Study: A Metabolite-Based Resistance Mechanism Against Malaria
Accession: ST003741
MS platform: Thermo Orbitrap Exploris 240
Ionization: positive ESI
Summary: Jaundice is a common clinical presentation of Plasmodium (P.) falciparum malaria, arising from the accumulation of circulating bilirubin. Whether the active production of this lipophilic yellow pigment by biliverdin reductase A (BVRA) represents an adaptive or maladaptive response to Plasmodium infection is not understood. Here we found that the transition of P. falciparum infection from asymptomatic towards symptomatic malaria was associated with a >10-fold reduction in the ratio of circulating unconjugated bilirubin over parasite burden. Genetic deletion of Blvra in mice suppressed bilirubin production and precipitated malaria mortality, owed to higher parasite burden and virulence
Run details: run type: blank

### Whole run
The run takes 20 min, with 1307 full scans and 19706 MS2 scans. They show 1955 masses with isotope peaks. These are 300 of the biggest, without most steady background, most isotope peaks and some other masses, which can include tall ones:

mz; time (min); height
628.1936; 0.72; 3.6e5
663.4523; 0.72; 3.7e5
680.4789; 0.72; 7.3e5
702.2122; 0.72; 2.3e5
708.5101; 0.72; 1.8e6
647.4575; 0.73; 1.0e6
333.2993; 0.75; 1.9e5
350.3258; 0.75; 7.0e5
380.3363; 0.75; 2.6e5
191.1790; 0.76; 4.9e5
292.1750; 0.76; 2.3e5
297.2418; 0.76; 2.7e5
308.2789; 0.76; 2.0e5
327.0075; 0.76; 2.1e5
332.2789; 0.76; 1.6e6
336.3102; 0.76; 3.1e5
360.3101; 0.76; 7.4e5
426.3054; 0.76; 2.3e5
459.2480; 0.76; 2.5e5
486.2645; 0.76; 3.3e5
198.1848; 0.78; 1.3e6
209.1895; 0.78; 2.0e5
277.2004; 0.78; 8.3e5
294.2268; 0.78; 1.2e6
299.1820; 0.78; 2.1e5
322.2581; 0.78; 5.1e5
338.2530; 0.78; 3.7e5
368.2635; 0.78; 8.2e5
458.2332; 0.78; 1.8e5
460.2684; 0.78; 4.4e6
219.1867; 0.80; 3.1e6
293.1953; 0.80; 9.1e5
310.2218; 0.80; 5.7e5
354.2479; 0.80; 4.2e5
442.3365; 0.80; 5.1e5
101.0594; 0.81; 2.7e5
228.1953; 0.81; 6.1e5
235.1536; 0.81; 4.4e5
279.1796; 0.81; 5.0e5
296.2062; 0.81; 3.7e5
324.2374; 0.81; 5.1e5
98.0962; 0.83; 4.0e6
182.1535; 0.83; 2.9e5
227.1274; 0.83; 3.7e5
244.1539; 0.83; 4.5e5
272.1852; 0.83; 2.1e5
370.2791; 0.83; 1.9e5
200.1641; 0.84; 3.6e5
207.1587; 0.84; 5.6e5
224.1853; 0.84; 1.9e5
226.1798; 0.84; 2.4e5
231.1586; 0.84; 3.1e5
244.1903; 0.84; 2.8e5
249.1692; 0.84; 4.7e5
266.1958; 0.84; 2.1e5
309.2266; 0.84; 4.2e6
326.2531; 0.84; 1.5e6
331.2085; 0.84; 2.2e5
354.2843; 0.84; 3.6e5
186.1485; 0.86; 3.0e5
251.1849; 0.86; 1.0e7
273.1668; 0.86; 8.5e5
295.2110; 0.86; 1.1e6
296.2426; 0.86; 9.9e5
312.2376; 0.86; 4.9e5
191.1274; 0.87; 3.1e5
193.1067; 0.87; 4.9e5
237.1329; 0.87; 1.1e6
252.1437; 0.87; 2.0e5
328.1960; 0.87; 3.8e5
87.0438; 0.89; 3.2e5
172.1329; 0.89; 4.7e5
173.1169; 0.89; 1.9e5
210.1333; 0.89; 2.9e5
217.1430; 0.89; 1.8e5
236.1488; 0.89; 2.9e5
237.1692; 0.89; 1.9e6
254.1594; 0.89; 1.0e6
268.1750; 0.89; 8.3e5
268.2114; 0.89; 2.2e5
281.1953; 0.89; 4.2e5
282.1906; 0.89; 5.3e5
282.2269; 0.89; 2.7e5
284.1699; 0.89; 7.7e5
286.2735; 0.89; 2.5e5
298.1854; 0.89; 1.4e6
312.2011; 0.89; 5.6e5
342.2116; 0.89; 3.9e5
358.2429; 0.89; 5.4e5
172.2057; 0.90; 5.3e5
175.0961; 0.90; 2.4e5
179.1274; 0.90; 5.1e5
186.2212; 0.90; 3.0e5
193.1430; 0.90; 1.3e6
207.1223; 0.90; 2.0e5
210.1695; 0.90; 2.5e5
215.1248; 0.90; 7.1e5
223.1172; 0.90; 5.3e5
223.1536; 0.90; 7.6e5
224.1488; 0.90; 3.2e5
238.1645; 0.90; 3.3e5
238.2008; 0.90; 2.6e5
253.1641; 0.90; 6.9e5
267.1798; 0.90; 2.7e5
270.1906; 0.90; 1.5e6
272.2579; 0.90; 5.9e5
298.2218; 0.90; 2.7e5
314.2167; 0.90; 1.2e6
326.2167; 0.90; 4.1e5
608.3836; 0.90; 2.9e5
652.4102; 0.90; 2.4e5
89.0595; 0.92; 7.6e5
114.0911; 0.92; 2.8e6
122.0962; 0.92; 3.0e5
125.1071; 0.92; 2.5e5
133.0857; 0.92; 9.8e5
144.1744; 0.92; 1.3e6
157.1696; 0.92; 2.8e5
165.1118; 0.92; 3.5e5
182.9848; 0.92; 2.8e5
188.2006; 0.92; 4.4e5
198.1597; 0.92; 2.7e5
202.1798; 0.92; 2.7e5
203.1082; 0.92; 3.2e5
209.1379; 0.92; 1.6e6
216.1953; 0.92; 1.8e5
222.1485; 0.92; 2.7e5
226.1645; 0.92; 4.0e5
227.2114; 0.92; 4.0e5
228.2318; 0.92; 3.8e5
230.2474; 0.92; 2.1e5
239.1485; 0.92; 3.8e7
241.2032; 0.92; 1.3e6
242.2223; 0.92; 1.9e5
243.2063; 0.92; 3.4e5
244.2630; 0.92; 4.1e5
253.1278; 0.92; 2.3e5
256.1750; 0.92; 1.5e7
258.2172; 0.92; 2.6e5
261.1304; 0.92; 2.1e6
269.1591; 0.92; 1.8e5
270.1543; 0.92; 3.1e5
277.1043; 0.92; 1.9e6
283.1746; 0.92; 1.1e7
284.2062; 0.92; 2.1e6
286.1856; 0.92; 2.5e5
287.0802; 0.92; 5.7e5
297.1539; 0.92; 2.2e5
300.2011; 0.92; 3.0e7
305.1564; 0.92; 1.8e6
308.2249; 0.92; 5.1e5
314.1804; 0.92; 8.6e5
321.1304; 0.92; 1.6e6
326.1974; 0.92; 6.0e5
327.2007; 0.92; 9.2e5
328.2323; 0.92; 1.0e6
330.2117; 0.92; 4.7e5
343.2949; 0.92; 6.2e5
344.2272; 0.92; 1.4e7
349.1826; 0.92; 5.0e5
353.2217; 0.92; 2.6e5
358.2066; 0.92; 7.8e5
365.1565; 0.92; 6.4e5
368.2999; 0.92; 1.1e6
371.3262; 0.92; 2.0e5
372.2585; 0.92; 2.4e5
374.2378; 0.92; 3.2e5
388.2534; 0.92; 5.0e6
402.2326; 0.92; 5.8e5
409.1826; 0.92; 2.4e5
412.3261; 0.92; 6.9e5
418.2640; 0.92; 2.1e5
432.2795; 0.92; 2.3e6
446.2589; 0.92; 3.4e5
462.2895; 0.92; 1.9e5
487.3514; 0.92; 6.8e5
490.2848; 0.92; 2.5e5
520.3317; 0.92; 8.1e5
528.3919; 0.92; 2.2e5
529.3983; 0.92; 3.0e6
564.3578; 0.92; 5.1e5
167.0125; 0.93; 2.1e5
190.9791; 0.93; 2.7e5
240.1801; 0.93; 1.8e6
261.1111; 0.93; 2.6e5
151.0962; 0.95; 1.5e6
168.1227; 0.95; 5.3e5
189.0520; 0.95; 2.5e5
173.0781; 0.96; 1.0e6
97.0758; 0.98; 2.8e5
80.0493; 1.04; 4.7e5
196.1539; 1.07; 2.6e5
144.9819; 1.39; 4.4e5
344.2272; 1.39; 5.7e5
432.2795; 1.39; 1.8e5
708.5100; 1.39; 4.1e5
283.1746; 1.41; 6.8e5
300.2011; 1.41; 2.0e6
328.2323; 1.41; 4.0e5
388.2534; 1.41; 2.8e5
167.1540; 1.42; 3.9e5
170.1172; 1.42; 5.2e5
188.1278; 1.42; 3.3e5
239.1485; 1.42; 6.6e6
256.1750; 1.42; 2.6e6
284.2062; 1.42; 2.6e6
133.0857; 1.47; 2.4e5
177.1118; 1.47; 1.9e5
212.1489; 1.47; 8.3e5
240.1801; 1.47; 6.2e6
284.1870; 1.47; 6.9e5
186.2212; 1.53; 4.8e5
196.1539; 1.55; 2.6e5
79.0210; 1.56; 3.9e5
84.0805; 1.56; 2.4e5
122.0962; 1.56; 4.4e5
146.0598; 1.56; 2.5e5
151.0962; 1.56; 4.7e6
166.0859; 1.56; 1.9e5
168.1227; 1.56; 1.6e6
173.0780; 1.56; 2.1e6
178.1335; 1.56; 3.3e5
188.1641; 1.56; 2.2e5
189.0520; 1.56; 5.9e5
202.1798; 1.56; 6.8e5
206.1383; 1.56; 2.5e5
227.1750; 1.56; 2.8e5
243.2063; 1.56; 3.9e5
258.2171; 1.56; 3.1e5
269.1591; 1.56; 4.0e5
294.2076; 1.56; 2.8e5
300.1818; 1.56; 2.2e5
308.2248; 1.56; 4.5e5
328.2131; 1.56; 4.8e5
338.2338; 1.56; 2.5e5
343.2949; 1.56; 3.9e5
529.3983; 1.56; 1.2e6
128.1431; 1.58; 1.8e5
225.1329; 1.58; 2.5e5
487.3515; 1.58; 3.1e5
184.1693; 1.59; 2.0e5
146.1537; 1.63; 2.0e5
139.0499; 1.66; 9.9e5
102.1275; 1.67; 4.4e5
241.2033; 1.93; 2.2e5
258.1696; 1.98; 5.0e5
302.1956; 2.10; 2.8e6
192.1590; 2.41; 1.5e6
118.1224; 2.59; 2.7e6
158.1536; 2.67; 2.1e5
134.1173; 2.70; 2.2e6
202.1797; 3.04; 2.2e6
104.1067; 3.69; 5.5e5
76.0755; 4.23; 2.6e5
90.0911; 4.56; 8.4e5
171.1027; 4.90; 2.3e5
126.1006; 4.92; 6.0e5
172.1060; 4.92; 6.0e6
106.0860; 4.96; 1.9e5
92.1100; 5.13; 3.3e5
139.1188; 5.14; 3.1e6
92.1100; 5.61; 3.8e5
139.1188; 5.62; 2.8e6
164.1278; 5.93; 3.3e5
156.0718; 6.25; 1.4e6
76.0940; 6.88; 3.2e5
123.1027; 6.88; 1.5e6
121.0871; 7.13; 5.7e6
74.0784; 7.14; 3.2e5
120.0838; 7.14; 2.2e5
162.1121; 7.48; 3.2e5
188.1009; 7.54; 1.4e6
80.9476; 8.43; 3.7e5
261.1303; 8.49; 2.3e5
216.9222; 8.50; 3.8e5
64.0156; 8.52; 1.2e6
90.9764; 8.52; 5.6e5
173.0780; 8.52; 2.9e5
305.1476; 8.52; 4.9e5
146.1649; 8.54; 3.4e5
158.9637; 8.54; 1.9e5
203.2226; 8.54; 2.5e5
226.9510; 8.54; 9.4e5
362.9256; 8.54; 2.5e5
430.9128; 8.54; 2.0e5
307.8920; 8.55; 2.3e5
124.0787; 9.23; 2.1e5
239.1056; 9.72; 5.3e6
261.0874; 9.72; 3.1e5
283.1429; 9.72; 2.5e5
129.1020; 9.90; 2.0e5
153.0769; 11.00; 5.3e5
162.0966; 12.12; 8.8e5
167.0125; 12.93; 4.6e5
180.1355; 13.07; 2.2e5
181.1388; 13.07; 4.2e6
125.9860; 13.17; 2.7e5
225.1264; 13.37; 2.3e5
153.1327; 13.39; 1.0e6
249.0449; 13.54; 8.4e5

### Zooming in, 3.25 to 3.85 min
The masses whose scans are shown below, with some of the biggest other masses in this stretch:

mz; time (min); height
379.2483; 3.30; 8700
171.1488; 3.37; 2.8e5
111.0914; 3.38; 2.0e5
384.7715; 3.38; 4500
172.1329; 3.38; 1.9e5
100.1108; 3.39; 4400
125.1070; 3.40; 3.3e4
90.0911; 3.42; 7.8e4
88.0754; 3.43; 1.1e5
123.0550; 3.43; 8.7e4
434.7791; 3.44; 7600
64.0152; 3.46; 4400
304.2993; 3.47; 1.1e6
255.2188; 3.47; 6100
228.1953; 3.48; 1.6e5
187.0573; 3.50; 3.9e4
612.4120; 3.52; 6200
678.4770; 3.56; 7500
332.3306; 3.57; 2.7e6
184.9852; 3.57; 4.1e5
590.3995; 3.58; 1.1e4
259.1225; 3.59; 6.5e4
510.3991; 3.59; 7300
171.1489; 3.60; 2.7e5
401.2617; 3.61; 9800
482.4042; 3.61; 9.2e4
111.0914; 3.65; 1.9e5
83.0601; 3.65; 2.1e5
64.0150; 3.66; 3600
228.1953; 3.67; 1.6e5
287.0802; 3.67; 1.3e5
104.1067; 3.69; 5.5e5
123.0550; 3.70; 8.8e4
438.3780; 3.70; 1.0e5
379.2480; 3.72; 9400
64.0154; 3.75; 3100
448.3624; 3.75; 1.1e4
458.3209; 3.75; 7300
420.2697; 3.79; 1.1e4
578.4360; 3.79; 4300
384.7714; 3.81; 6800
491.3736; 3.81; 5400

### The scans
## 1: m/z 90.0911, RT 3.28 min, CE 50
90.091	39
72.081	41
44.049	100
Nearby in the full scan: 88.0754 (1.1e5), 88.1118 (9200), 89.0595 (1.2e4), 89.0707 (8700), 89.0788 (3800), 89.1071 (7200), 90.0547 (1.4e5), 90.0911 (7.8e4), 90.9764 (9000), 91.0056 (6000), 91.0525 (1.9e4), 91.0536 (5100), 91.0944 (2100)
Likely formula C4H11NO ([M+H]+, ion C4H12NO+). Confidence 0.99.
Annotated peaks:
- m/z 90.091 precursor
- m/z 72.081 C4H10N+ (loss of H2O)
- m/z 44.049 C2H6N+ (loss of C2H6O)
Possible structures for C4H11NO [M+H]+ (probability):
- 2-(ethylamino)ethanol, CCNCCO (0.27)
- Dimethylethanolamine, CN(C)CCO (0.25)
- 3-(methylamino)propan-1-ol, CNCCCO (0.05)
- not listed (0.43)

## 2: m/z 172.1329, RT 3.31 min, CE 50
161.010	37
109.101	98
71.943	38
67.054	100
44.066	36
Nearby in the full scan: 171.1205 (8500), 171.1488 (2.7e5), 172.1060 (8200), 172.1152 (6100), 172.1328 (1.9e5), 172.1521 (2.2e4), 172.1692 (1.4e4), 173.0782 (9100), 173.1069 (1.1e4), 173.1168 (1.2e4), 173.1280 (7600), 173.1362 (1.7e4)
Composition C9H18NO2+; not identified further. Confidence 0.99.
Annotated peaks:
- m/z 109.101 C8H13+ (loss of CH5NO2)
- m/z 67.054 C5H7+

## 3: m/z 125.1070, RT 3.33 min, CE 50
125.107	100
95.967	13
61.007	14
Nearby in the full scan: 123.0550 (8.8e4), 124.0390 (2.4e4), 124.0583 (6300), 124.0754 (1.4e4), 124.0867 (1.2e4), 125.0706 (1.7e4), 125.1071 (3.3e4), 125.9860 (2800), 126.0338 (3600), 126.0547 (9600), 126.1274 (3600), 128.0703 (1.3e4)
Composition C7H13N2+; not identified further. Another ion of the same compound would help confirm this. Confidence 0.90.

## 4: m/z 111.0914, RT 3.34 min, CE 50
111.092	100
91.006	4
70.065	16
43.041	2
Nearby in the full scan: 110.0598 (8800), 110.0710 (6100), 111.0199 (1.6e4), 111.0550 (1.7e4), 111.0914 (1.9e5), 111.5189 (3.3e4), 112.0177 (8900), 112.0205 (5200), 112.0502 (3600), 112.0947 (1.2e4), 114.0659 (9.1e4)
Composition C6H11N2+; not identified further. Confidence 0.98.
Annotated peaks:
- m/z 111.092 precursor
- m/z 70.065 C4H8N+ (loss of C2H3N)

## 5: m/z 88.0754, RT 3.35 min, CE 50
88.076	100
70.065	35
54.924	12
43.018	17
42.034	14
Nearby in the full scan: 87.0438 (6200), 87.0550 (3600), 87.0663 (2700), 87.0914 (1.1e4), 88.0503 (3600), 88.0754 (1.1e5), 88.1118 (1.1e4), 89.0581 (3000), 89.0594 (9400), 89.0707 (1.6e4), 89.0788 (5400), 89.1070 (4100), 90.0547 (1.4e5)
Likely formula C4H9NO ([M+H]+, ion C4H10NO+). Confidence 0.91.
Annotated peaks:
- m/z 88.076 precursor
- m/z 70.065 C4H8N+ (loss of H2O)
- m/z 43.018 C2H3O+ (loss of C2H7N)
- m/z 42.034 C2H4N+ (loss of C2H6O)
Possible structures for C4H9NO [M+H]+ (probability):
- Dimethylacetamide, CC(=O)N(C)C (0.15)
- N-ethylacetamide, CCNC(C)=O (0.06)
- 2-(1-Aziridinyl)ethanol, OCCN1CC1 (0.04)
- not listed (0.75)

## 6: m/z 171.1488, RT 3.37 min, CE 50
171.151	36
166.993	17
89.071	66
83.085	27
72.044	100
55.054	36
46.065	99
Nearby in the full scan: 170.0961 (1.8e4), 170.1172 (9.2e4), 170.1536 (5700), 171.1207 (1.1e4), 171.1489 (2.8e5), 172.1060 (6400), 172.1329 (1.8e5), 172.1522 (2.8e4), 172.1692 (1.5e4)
Best structure, with high confidence: 3-Cyclohexyl-1,1-dimethylurea, CN(C)C(=O)NC1CCCCC1 (C9H18N2O, [M+H]+). Confidence 0.92. Class: Organic carbonic acids and derivatives.
Annotated peaks:
- m/z 171.151 precursor
- m/z 89.071 C3H9N2O+ (loss of C6H10)
- m/z 83.085 C6H11+ (*C1CCCCC1)
- m/z 72.044 C3H6NO+ (loss of C6H13N)
- m/z 55.054 C4H7+
- m/z 46.065 C2H8N+
Possible structures for C9H18N2O [M+H]+ (probability):
- 3-Cyclohexyl-1,1-dimethylurea, CN(C)C(=O)NC1CCCCC1 (0.92)
- not listed (0.08)

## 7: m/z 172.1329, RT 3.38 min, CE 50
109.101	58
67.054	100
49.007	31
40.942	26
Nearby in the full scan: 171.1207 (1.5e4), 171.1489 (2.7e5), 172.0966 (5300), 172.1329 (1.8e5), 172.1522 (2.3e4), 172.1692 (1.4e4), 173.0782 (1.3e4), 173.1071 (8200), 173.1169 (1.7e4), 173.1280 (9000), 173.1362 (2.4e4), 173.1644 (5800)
Composition C9H18NO2+; not identified further. Confidence 0.98.
Annotated peaks:
- m/z 109.101 C8H13+ (loss of CH5NO2)
- m/z 67.054 C5H7+
- m/z 49.007 C4H+

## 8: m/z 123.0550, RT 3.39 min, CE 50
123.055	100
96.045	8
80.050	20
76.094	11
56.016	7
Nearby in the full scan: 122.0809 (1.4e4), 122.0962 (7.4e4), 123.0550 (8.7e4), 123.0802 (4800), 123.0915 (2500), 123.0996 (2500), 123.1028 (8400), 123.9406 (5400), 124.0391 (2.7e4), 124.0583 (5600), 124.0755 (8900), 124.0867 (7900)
Likely formula C6H6N2O ([M+H]+, ion C6H7N2O+). Confidence 0.97.
Annotated peaks:
- m/z 123.055 precursor
- m/z 96.045 C5H6NO+ (loss of HCN)
- m/z 80.050 C5H6N+ (loss of HNCO)

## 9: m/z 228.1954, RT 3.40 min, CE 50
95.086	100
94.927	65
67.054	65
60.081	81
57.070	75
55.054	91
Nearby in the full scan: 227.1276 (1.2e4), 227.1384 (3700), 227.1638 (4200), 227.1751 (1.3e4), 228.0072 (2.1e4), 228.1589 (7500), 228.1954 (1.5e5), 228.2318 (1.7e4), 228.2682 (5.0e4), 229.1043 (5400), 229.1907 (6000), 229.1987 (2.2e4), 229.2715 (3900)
Composition C13H26NO2+; not identified further. Confidence 1.00.
Annotated peaks:
- m/z 95.086 C7H11+
- m/z 67.054 C5H7+
- m/z 60.081 C3H10N+
- m/z 57.070 C4H9+
- m/z 55.054 C4H7+

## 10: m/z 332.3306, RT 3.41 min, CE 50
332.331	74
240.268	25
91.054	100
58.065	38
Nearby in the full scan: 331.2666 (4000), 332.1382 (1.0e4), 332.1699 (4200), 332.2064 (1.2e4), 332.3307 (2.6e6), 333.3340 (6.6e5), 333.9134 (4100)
Benzyl-dimethyl-tetradecylammonium, CCCCCCCCCCCCCC[N+](C)(C)Cc1ccccc1 or a close isomer (C23H42N, [M]+). Confidence 0.97. Class: Benzene and substituted derivatives.
Annotated peaks:
- m/z 332.331 precursor
- m/z 240.268 C16H34N+ (loss of C7H8)
- m/z 91.054 C7H7+
- m/z 58.065 C3H8N+

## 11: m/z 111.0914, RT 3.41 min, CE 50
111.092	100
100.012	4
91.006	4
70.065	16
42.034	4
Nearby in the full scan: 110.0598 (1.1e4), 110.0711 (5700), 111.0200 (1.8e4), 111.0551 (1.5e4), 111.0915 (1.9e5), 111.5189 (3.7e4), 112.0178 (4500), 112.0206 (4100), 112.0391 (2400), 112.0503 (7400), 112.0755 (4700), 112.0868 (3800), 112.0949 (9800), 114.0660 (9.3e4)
Composition C6H11N2+; not identified further. Confidence 0.99.
Annotated peaks:
- m/z 111.092 precursor
- m/z 70.065 C4H8N+ (loss of C2H3N)
- m/z 42.034 C2H4N+ (loss of C4H7N)

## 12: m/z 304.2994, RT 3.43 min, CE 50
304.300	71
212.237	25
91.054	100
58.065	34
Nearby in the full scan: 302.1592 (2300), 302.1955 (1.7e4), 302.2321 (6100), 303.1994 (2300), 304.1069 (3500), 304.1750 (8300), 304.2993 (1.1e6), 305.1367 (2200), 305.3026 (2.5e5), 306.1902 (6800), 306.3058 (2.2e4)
Composition C21H38N+; not identified further. Confidence 1.00. Class: Benzene and substituted derivatives.
Annotated peaks:
- m/z 304.300 precursor
- m/z 212.237 C14H30N+ (loss of C7H8)
- m/z 91.054 C7H7+
- m/z 58.065 C3H8N+

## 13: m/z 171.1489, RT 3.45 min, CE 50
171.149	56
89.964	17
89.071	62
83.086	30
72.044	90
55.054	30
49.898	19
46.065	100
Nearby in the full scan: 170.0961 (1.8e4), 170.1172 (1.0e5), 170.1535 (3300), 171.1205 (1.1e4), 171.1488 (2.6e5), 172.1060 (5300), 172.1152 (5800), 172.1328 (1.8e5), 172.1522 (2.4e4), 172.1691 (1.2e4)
Best structure, with high confidence: 3-Cyclohexyl-1,1-dimethylurea, CN(C)C(=O)NC1CCCCC1 (C9H18N2O, [M+H]+). Confidence 0.92. Class: Organic carbonic acids and derivatives.
Annotated peaks:
- m/z 171.149 precursor
- m/z 89.071 C3H9N2O+ (loss of C6H10)
- m/z 83.086 C6H11+ (*C1CCCCC1)
- m/z 72.044 C3H6NO+ (loss of C6H13N)
- m/z 55.054 C4H7+
- m/z 46.065 C2H8N+
Possible structures for C9H18N2O [M+H]+ (probability):
- 3-Cyclohexyl-1,1-dimethylurea, CN(C)C(=O)NC1CCCCC1 (0.92)
- not listed (0.08)

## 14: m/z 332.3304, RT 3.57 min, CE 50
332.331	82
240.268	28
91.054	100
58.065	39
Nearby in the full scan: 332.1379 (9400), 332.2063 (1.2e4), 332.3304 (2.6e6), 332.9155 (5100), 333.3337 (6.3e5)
Benzyl-dimethyl-tetradecylammonium, CCCCCCCCCCCCCC[N+](C)(C)Cc1ccccc1 or a close isomer (C23H42N, [M]+). Confidence 0.97. Class: Benzene and substituted derivatives.
Annotated peaks:
- m/z 332.331 precursor
- m/z 240.268 C16H34N+ (loss of C7H8)
- m/z 91.054 C7H7+
- m/z 58.065 C3H8N+

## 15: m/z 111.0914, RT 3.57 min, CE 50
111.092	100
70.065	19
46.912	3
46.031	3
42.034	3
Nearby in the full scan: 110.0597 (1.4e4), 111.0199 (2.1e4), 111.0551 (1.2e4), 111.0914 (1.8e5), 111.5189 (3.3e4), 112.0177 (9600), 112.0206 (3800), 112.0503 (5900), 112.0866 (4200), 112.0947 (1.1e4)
Composition C6H11N2+; not identified further. Confidence 0.98.
Annotated peaks:
- m/z 111.092 precursor
- m/z 70.065 C4H8N+ (loss of C2H3N)
- m/z 42.034 C2H4N+ (loss of C4H7N)

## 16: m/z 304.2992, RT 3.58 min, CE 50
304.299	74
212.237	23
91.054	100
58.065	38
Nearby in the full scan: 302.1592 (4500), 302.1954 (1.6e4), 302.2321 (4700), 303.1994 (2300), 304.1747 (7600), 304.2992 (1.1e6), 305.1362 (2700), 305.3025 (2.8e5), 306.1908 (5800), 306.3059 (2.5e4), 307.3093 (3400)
Benzododecinium, CCCCCCCCCCCC[N+](C)(C)Cc1ccccc1 or a close isomer (C21H38N, [M]+). Confidence 0.97. Class: Benzene and substituted derivatives.
Annotated peaks:
- m/z 304.299 precursor
- m/z 212.237 C14H30N+ (loss of C7H8)
- m/z 91.054 C7H7+
- m/z 58.065 C3H8N+

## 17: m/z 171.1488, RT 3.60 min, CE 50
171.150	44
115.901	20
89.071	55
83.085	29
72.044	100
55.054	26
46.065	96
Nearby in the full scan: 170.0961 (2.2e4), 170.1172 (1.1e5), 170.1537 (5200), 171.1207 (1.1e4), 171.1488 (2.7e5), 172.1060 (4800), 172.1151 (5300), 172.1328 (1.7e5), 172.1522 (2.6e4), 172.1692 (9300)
Best structure, with high confidence: 3-Cyclohexyl-1,1-dimethylurea, CN(C)C(=O)NC1CCCCC1 (C9H18N2O, [M+H]+). Confidence 0.92. Class: Organic carbonic acids and derivatives.
Annotated peaks:
- m/z 171.150 precursor
- m/z 89.071 C3H9N2O+ (loss of C6H10)
- m/z 83.085 C6H11+ (*C1CCCCC1)
- m/z 72.044 C3H6NO+ (loss of C6H13N)
- m/z 55.054 C4H7+
- m/z 46.065 C2H8N+
Possible structures for C9H18N2O [M+H]+ (probability):
- 3-Cyclohexyl-1,1-dimethylurea, CN(C)C(=O)NC1CCCCC1 (0.92)
- not listed (0.08)

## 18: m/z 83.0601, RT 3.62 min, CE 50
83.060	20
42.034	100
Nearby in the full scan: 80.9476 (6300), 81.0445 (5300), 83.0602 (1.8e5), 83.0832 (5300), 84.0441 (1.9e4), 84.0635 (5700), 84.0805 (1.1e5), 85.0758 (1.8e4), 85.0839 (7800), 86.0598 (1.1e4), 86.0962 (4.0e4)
Composition C4H7N2+; not identified further. Confidence 0.98.
Annotated peaks:
- m/z 83.060 precursor
- m/z 42.034 C2H4N+ (loss of C2H3N)

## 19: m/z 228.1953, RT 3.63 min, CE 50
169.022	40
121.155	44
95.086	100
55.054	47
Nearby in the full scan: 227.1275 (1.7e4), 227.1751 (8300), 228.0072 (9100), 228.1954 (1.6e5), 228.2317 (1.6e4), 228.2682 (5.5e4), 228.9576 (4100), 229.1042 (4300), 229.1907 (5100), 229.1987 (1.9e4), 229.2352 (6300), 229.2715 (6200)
Composition C13H26NO2+; not identified further. Confidence 0.98.
Annotated peaks:
- m/z 95.086 C7H11+
- m/z 55.054 C4H7+

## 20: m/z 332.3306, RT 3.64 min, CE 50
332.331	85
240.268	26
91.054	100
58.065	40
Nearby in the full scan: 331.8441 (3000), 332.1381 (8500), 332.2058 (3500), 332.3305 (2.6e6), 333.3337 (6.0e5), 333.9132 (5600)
Benzyl-dimethyl-tetradecylammonium, CCCCCCCCCCCCCC[N+](C)(C)Cc1ccccc1 or a close isomer (C23H42N, [M]+). Confidence 0.97.
Annotated peaks:
- m/z 332.331 precursor
- m/z 240.268 C16H34N+ (loss of C7H8)
- m/z 91.054 C7H7+
- m/z 58.065 C3H8N+

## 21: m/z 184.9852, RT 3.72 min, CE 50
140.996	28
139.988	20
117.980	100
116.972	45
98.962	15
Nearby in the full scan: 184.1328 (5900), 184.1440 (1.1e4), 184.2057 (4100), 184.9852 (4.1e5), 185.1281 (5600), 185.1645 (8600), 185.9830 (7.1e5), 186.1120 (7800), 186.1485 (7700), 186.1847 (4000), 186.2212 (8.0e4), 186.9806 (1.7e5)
Likely inorganic or metal-containing ion. Confidence 0.80.

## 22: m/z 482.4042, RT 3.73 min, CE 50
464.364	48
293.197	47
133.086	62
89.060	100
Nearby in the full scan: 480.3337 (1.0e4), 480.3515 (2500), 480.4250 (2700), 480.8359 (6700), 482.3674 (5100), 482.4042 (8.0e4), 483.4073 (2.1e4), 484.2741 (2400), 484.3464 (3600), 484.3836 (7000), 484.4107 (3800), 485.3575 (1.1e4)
Likely formula C25H52O7 ([M+NH4]+, ion C25H56NO7+). This scan alone may not settle the call. Confidence 0.83.
Possible structures for C25H52O7 [M+NH4]+ (probability):
- CCCCCCCCCCCCCOCCOCCOCCOCCOCCOCCO (0.23)
- CC(C)CCCCCCCCCCOCCOCCOCCOCCOCCOCCO (0.04)
- not listed (0.73)

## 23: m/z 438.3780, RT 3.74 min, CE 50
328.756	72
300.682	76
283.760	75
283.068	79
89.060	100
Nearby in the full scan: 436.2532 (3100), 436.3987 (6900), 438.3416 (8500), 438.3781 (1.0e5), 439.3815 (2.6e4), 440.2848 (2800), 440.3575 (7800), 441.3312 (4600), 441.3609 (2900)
Tentative composition C23H52NO6+. This scan alone may not settle the call. Much of the strong signal is not assigned to this ion.

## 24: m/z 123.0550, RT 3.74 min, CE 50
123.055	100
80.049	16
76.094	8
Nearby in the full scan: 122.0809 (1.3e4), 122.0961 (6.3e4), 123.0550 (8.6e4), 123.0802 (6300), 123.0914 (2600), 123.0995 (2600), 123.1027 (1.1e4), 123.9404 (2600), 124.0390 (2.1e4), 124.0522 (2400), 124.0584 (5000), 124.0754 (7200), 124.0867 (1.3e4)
Likely formula C6H6N2O ([M+H]+, ion C6H7N2O+). This scan alone may not settle the call. Confidence 0.85.
Annotated peaks:
- m/z 123.055 precursor
- m/z 80.049 C5H6N+ (loss of HNCO)
Possible structures for C6H6N2O [M+H]+ (probability):
- Nicotinamide, NC(=O)c1cccnc1 (0.44)
- Isonicotinamide, NC(=O)c1ccncc1 (0.14)
- 2-(nitrosomethyl)pyridine, O=NCc1ccccn1 (0.03)
- not listed (0.39)

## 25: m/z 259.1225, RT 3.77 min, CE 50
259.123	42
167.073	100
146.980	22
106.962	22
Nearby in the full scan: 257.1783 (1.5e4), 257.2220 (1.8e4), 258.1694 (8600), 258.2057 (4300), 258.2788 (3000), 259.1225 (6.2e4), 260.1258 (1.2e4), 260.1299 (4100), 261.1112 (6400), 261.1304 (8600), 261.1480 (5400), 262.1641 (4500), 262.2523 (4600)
Tentative composition C18H15N2+. Confidence 0.64.
Annotated peaks:
- m/z 259.123 precursor
- m/z 167.073 C12H9N+•

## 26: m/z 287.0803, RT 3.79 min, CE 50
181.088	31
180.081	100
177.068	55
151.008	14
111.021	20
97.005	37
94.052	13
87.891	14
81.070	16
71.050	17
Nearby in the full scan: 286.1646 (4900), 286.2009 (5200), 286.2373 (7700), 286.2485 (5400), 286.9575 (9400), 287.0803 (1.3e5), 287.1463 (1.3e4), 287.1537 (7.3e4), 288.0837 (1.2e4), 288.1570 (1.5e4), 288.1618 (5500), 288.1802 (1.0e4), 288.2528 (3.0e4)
Tentative composition C9H21O6P2+. Confidence 0.70.
Annotated peaks:
- m/z 177.068 C7H14O3P+
- m/z 111.021 C2H8O3P+
- m/z 97.005 CH6O3P+
- m/z 81.070 C6H9+
- m/z 71.050 C4H7O+
Possible structures for C9H20O6P2 [M+H]+ (probability):
- CCC1(COP(C)(=O)OC)COP(C)(=O)OC1 (0.37)
- not listed (0.63)

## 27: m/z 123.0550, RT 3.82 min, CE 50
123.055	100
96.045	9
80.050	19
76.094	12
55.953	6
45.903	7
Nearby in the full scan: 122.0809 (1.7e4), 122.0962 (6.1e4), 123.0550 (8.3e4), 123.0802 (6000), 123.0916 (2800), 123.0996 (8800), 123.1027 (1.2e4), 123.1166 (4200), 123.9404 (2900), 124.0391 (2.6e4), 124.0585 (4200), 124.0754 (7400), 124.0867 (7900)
Likely formula C6H6N2O ([M+H]+, ion C6H7N2O+).

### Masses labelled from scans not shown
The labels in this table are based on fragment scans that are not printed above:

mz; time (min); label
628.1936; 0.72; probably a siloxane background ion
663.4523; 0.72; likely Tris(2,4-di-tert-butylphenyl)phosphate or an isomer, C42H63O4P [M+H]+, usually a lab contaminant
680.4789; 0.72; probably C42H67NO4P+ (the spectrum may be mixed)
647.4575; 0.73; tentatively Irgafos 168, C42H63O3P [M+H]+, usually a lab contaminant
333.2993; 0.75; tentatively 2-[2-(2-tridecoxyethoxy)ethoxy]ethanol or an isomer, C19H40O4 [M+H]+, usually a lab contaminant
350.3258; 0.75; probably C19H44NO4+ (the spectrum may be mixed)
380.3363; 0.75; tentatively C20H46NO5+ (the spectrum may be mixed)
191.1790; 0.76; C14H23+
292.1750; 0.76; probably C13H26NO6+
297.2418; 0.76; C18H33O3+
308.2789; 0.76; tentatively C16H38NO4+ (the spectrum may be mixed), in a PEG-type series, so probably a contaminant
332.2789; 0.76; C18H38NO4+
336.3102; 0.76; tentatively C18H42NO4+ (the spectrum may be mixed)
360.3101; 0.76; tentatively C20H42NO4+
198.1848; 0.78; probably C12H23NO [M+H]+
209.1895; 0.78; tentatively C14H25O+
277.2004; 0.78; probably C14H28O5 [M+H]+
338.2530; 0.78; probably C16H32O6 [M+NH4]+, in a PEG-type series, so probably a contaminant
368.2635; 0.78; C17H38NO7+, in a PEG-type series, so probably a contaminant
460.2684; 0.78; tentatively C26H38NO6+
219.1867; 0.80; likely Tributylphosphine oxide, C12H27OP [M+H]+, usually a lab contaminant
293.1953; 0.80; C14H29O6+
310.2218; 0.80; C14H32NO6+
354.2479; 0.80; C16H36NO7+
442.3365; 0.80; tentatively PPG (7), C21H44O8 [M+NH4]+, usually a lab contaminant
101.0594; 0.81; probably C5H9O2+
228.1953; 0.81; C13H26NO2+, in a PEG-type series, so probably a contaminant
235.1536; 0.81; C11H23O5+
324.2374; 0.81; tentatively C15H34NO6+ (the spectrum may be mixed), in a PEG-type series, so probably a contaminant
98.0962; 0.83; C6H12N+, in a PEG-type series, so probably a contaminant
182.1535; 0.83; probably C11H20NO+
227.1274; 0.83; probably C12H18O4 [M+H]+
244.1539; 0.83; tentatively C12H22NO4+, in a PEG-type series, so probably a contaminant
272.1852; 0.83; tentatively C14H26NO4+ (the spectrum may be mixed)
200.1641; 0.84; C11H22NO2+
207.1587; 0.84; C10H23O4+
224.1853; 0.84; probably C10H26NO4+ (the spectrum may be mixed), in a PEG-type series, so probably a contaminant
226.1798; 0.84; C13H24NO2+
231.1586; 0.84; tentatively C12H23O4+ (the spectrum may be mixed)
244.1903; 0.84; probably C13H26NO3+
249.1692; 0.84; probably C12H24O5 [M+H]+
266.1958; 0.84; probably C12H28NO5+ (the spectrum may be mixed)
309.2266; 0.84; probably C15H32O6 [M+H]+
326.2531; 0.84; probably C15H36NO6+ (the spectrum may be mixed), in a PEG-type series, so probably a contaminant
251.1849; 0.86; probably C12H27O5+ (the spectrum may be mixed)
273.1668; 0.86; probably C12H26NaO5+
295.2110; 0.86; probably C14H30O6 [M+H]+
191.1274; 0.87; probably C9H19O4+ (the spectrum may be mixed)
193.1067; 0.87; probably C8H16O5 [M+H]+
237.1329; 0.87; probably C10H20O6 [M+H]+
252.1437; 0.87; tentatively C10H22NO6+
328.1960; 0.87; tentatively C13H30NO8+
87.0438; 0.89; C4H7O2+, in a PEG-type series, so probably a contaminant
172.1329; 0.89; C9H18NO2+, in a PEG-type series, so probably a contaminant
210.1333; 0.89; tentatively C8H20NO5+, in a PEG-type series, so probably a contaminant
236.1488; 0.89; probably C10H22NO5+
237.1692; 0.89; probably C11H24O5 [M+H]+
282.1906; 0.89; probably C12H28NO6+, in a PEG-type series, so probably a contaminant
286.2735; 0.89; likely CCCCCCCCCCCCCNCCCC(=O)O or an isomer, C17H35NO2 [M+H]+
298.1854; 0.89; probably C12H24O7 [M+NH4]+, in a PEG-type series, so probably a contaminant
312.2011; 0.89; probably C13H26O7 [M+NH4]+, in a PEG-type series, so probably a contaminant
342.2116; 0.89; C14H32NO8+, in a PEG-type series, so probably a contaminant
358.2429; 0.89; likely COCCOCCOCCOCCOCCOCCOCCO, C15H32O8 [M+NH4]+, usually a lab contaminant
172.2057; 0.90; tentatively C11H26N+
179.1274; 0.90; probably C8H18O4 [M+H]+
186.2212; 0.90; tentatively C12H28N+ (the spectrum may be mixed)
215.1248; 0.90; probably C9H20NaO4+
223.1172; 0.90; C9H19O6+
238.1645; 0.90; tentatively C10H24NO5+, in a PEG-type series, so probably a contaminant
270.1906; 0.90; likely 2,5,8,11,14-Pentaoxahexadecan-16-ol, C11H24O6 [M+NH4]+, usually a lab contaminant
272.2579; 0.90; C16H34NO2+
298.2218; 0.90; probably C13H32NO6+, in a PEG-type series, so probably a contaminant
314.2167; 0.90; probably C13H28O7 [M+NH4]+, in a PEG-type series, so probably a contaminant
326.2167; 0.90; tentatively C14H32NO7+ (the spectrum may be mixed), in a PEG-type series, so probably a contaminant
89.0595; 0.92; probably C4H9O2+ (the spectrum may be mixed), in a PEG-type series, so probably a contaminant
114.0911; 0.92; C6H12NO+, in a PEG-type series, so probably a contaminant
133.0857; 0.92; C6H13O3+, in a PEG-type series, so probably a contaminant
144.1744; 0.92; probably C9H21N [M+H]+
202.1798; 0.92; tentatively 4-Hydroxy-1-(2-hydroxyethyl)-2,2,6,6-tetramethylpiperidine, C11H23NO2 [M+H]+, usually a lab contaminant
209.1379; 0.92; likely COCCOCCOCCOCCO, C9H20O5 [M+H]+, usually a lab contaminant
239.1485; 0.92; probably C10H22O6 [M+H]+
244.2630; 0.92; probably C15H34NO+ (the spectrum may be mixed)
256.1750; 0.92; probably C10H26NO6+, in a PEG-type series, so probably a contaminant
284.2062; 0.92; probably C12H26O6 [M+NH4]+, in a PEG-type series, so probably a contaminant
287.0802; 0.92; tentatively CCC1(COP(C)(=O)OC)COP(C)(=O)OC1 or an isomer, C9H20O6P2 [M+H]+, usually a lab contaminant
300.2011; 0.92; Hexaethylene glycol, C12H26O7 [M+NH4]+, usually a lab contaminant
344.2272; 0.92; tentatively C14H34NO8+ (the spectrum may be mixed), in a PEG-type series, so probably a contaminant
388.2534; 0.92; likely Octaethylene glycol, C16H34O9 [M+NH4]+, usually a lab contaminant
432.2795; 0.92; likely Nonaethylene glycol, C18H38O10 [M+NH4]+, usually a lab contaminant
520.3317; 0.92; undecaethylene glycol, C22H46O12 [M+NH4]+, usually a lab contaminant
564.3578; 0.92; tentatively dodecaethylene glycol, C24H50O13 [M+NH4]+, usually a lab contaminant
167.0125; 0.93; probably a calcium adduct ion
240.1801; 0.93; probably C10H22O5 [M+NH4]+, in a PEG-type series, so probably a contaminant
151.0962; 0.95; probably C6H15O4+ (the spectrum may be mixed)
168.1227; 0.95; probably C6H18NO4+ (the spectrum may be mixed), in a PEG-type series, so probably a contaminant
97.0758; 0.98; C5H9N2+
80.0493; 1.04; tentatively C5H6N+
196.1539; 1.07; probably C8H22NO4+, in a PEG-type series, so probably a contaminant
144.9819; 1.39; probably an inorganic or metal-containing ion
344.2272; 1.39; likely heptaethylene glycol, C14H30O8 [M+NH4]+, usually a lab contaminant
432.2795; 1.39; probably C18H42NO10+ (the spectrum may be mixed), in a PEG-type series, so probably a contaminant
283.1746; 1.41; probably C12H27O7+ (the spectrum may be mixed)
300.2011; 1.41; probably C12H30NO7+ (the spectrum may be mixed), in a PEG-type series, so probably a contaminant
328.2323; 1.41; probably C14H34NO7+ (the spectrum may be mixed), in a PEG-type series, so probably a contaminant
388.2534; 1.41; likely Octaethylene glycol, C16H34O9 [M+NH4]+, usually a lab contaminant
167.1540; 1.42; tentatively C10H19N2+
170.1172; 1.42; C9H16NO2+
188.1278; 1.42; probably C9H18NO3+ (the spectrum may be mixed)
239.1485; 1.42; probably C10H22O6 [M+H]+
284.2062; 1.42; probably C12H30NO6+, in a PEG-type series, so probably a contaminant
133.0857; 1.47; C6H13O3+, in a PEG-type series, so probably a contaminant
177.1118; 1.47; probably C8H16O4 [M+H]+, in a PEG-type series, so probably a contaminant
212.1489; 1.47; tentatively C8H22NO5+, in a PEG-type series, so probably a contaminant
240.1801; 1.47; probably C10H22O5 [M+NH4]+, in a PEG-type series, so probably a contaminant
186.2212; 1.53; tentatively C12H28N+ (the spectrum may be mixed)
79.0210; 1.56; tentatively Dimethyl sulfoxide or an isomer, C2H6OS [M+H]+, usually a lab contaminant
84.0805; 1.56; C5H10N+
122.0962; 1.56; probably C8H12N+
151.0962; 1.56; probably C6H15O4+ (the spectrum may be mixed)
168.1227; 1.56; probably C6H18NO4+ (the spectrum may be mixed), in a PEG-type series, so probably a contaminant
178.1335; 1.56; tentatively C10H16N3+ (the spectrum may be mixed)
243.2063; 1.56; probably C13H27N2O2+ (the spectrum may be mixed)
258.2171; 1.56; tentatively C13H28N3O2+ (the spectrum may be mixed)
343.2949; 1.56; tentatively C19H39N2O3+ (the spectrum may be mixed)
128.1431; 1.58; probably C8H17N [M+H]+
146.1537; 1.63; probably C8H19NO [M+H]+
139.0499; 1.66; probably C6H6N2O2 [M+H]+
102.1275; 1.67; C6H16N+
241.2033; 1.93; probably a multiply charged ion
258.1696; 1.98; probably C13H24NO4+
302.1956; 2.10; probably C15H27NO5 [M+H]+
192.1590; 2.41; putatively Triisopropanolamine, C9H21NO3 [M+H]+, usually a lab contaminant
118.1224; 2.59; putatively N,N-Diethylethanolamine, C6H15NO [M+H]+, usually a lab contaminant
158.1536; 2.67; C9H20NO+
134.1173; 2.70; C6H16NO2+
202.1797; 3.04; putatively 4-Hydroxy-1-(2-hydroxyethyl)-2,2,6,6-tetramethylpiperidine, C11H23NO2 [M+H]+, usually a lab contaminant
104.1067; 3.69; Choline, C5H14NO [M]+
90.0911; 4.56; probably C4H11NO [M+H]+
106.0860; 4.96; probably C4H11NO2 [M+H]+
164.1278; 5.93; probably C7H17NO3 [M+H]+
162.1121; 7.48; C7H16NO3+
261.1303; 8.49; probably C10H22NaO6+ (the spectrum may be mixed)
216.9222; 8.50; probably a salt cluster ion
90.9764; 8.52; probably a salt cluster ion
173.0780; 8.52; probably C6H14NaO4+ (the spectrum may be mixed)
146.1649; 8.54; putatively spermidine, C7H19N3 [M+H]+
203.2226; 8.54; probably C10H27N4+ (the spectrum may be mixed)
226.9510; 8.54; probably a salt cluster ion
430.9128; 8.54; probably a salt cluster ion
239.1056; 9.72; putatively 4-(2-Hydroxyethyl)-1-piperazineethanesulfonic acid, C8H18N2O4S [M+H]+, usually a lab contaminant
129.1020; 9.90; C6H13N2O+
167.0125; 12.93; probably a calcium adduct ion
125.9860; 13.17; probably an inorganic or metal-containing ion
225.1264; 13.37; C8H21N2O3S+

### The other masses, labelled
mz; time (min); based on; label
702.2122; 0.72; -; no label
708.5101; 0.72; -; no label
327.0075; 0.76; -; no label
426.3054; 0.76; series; probably a PEG-type polymer or detergent, one of a series with steps of C2H4O
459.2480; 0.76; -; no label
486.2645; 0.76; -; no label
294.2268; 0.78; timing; probably [M+NH4]+ of the molecule that gives 277.2004 (C14H28O5)
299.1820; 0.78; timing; probably [M+Na]+ of the molecule that gives 277.2004 (C14H28O5)
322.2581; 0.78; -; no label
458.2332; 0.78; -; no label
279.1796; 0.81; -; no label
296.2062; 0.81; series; probably a PEG-type polymer or detergent, one of a series with steps of C2H4O
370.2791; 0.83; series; probably a PEG-type polymer or detergent, one of a series with steps of C2H4O
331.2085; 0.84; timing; probably [M+Na]+ of the molecule that gives 309.2266 (C15H32O6)
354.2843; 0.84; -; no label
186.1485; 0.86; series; probably a PEG-type polymer or detergent, one of a series with steps of C2H4O
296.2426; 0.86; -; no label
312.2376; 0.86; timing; probably [M+NH4]+ of the molecule that gives 295.2110 (C14H30O6)
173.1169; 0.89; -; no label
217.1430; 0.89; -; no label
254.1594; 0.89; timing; probably [M+NH4]+ of the molecule that gives 237.1329 (C10H20O6)
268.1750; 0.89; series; probably a PEG-type polymer or detergent, one of a series with steps of C2H4O
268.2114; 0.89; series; probably a PEG-type polymer or detergent, one of a series with steps of C2H4O
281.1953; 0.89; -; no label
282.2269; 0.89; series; probably a PEG-type polymer or detergent, one of a series with steps of C2H4O
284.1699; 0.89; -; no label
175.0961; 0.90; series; probably a PEG-type polymer or detergent, one of a series with steps of C2H4O
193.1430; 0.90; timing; probably [M+H]+ of the molecule that gives 215.1248 (C9H20O4)
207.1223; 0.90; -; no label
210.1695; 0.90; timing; probably [M+NH4]+ of the molecule that gives 215.1248 (C9H20O4)
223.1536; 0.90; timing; probably [M+H]+ of the molecule that gives 240.1801 (C10H22O5), in a PEG-type series, so probably a contaminant
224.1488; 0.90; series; probably a PEG-type polymer or detergent, one of a series with steps of C2H4O
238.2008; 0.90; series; probably a PEG-type polymer or detergent, one of a series with steps of C2H4O
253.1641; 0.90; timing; probably [M+H]+ of the molecule that gives 270.1906 (likely 2,5,8,11,14-Pentaoxahexadecan-16-ol), usually a lab contaminant
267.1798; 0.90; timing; probably [M+H]+ of the molecule that gives 284.2062 (C12H26O6), in a PEG-type series, so probably a contaminant
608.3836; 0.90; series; probably a PEG-type polymer or detergent, one of a series with steps of C2H4O
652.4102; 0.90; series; probably a PEG-type polymer or detergent, one of a series with steps of C2H4O
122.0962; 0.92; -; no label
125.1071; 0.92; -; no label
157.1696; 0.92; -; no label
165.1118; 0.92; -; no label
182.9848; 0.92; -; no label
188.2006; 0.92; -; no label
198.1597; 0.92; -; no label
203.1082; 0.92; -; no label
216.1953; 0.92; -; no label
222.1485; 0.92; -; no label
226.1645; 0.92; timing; probably [M+NH4]+ of the molecule that gives 209.1379 (likely COCCOCCOCCOCCO), usually a lab contaminant
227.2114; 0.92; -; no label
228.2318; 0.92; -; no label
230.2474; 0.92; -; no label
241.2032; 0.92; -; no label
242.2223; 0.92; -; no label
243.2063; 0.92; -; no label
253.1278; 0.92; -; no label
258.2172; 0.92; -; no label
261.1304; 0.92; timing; probably [M+Na]+ of the molecule that gives 239.1485 (C10H22O6)
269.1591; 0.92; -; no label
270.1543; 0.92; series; probably a PEG-type polymer or detergent, one of a series with steps of C2H4O
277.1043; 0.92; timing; probably [M+K]+ of the molecule that gives 239.1485 (C10H22O6)
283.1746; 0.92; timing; probably [M+H]+ of the molecule that gives 300.2011 (Hexaethylene glycol), usually a lab contaminant
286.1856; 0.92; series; probably a PEG-type polymer or detergent, one of a series with steps of C2H4O
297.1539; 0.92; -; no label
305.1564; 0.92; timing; probably [M+Na]+ of the molecule that gives 300.2011 (Hexaethylene glycol), usually a lab contaminant
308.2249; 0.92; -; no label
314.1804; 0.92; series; probably a PEG-type polymer or detergent, one of a series with steps of C2H4O
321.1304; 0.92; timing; probably [M+K]+ of the molecule that gives 300.2011 (Hexaethylene glycol), usually a lab contaminant
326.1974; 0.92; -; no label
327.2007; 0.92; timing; probably [M+H]+ of the molecule that gives 344.2272 (tentatively C14H30O8), in a PEG-type series, so probably a contaminant
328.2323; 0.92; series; probably a PEG-type polymer or detergent, one of a series with steps of C2H4O
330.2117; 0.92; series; probably a PEG-type polymer or detergent, one of a series with steps of C2H4O
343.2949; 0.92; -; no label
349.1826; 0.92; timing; probably [M+Na]+ of the molecule that gives 344.2272 (tentatively C14H30O8), in a PEG-type series, so probably a contaminant
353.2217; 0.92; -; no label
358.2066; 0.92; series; probably a PEG-type polymer or detergent, one of a series with steps of C2H4O
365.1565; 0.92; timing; probably [M+K]+ of the molecule that gives 344.2272 (tentatively C14H30O8), in a PEG-type series, so probably a contaminant
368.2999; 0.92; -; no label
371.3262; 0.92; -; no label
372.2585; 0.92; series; probably a PEG-type polymer or detergent, one of a series with steps of C2H4O
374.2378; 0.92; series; probably a PEG-type polymer or detergent, one of a series with steps of C2H4O
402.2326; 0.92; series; probably a PEG-type polymer or detergent, one of a series with steps of C2H4O
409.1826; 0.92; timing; probably [M+K]+ of the molecule that gives 388.2534 (likely Octaethylene glycol), usually a lab contaminant
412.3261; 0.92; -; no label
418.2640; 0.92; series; probably a PEG-type polymer or detergent, one of a series with steps of C2H4O
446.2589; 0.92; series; probably a PEG-type polymer or detergent, one of a series with steps of C2H4O
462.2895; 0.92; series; probably a PEG-type polymer or detergent, one of a series with steps of C2H4O
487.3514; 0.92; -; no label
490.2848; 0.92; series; probably a PEG-type polymer or detergent, one of a series with steps of C2H4O
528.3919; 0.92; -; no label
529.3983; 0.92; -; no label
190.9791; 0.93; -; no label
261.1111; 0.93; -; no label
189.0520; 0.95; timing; probably [M+K]+ of the molecule that gives 151.0962 (C6H14O4)
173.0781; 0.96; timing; probably [M+Na]+ of the molecule that gives 151.0962 (C6H14O4)
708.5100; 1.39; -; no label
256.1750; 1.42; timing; probably [M+NH4]+ of the molecule that gives 239.1485 (C10H22O6)
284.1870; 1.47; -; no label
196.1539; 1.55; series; probably a PEG-type polymer or detergent, one of a series with steps of C2H4O
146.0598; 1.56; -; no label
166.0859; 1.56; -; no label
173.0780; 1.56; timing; probably [M+Na]+ of the molecule that gives 151.0962 (C6H14O4)
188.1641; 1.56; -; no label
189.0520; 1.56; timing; probably [M+K]+ of the molecule that gives 151.0962 (C6H14O4)
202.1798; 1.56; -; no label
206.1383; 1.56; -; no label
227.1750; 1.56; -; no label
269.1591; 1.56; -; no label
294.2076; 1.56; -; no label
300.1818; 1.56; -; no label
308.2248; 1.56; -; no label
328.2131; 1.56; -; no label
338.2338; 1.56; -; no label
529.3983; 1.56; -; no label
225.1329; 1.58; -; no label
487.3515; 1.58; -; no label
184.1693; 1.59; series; probably a PEG-type polymer or detergent, one of a series with steps of C2H4O
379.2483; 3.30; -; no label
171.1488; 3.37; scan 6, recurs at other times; 3-Cyclohexyl-1,1-dimethylurea, C9H18N2O [M+H]+ (perhaps background, or a peak's tail)
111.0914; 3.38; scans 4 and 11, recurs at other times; C6H11N2+ (perhaps background, or a peak's tail)
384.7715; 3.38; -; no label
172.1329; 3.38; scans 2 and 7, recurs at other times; C9H18NO2+ (perhaps background, or a peak's tail)
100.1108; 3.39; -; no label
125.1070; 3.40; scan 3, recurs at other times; probably C7H13N2+ (perhaps background, or a peak's tail)
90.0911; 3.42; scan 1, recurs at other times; probably C4H11NO [M+H]+ (perhaps background, or a peak's tail)
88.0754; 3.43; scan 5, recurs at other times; probably C4H9NO [M+H]+ (perhaps background, or a peak's tail)
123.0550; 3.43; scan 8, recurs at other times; probably C6H6N2O [M+H]+ (perhaps background, or a peak's tail)
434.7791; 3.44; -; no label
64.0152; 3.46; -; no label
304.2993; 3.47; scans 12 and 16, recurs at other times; Benzododecinium or an isomer, C21H38N [M]+, usually a lab contaminant (perhaps background, or a peak's tail)
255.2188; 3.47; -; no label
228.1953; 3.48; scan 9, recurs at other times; C13H26NO2+ (perhaps background, or a peak's tail)
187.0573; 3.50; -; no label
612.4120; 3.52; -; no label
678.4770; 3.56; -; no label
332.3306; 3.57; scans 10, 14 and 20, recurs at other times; Benzyl-dimethyl-tetradecylammonium or an isomer, C23H42N [M]+, usually a lab contaminant (perhaps background, or a peak's tail)
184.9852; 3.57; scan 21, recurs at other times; probably an inorganic or metal-containing ion (perhaps background, or a peak's tail)
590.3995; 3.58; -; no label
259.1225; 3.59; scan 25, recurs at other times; tentatively C18H15N2+ (perhaps background, or a peak's tail)
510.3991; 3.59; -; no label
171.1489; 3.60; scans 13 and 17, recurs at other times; 3-Cyclohexyl-1,1-dimethylurea, C9H18N2O [M+H]+ (perhaps background, or a peak's tail)
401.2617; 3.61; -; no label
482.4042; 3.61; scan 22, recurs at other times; probably C25H52O7 [M+NH4]+ (perhaps background, or a peak's tail)
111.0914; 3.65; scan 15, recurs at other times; C6H11N2+ (perhaps background, or a peak's tail)
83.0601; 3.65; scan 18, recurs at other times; C4H7N2+ (perhaps background, or a peak's tail)
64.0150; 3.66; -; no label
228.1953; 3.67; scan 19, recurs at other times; C13H26NO2+ (perhaps background, or a peak's tail)
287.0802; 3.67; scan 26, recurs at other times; tentatively C9H21O6P2+ (perhaps background, or a peak's tail)
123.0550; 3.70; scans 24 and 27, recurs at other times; probably C6H6N2O [M+H]+ (perhaps background, or a peak's tail)
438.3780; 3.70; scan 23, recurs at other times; tentatively C23H52NO6+ (the spectrum may be mixed) (perhaps background, or a peak's tail)
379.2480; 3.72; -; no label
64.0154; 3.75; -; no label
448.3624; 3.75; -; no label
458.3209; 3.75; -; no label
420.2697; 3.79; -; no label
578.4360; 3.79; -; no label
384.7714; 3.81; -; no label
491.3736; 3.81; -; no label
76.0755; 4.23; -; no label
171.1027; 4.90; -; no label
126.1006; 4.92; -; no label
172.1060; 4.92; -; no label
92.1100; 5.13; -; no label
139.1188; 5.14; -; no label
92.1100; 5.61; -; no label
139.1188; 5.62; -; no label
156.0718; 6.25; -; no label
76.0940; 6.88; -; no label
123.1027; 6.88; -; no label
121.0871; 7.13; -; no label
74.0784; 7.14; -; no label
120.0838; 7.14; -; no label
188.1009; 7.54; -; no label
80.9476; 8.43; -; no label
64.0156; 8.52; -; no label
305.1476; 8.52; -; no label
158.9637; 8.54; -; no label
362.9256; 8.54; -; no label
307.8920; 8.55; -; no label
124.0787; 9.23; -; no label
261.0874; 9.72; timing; probably [M+Na]+ of the molecule that gives 239.1056 (C8H18N2O4S), usually a lab contaminant
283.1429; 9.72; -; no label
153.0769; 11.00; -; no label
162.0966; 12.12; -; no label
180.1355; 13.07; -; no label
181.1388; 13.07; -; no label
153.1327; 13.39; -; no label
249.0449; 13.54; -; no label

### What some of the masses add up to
- At 0.78 min, 3 masses probably come from one molecule, C14H28O5: 277.2004 [M+H]+, 299.1820 [M+Na]+ and 294.2268 [M+NH4]+.
- At 0.84 min, 2 masses probably come from one molecule, C15H32O6: 309.2266 [M+H]+ and 331.2085 [M+Na]+.
- At 0.86 min, 2 masses probably come from one molecule, C14H30O6: 295.2110 [M+H]+ and 312.2376 [M+NH4]+.
- At 0.87 min, 2 masses probably come from one molecule, C10H20O6: 237.1329 [M+H]+ and 254.1594 [M+NH4]+.
- At 0.90 min, 2 masses probably come from one molecule, likely 2,5,8,11,14-Pentaoxahexadecan-16-ol (C11H24O6), usually a lab contaminant: 270.1906 [M+NH4]+ and 253.1641 [M+H]+.
- At 0.90 min, 3 masses probably come from one molecule, C9H20O4: 215.1248 [M+Na]+, 193.1430 [M+H]+ and 210.1695 [M+NH4]+.
- At 0.92 min, 4 masses probably come from one molecule, Hexaethylene glycol (C12H26O7), usually a lab contaminant: 300.2011 [M+NH4]+, 283.1746 [M+H]+, 305.1564 [M+Na]+ and 321.1304 [M+K]+.
- At 0.92 min, 2 masses probably come from one molecule, likely Octaethylene glycol (C16H34O9), usually a lab contaminant: 388.2534 [M+NH4]+ and 409.1826 [M+K]+.
- At 0.92 min, 2 masses probably come from one molecule, likely COCCOCCOCCOCCO (C9H20O5), usually a lab contaminant: 209.1379 [M+H]+ and 226.1645 [M+NH4]+.
- At 0.92 min, 3 masses probably come from one molecule, C10H22O6: 239.1485 [M+H]+, 261.1304 [M+Na]+ and 277.1043 [M+K]+.
- At 0.92 min, 2 masses probably come from one molecule, C12H26O6, in a PEG-type series, so probably a contaminant: 284.2062 [M+NH4]+ and 267.1798 [M+H]+.
- At 0.92 min, 4 masses probably come from one molecule, C14H30O8, in a PEG-type series, so probably a contaminant: 344.2272 [M+NH4]+, 327.2007 [M+H]+, 349.1826 [M+Na]+ and 365.1565 [M+K]+.
- At 0.93 min, 2 masses probably come from one molecule, C10H22O5, in a PEG-type series, so probably a contaminant: 240.1801 [M+NH4]+ and 223.1536 [M+H]+.
- At 0.95 min, 3 masses probably come from one molecule, C6H14O4: 151.0962 [M+H]+, 173.0781 [M+Na]+ and 189.0520 [M+K]+.
- At 1.42 min, 2 masses probably come from one molecule, C10H22O6: 239.1485 [M+H]+ and 256.1750 [M+NH4]+.
- At 1.56 min, 3 masses probably come from one molecule, C6H14O4: 151.0962 [M+H]+, 173.0780 [M+Na]+ and 189.0520 [M+K]+.
- At 9.72 min, 2 masses probably come from one molecule, putatively 4-(2-Hydroxyethyl)-1-piperazineethanesulfonic acid (C8H18N2O4S), usually a lab contaminant: 239.1056 [M+H]+ and 261.0874 [M+Na]+.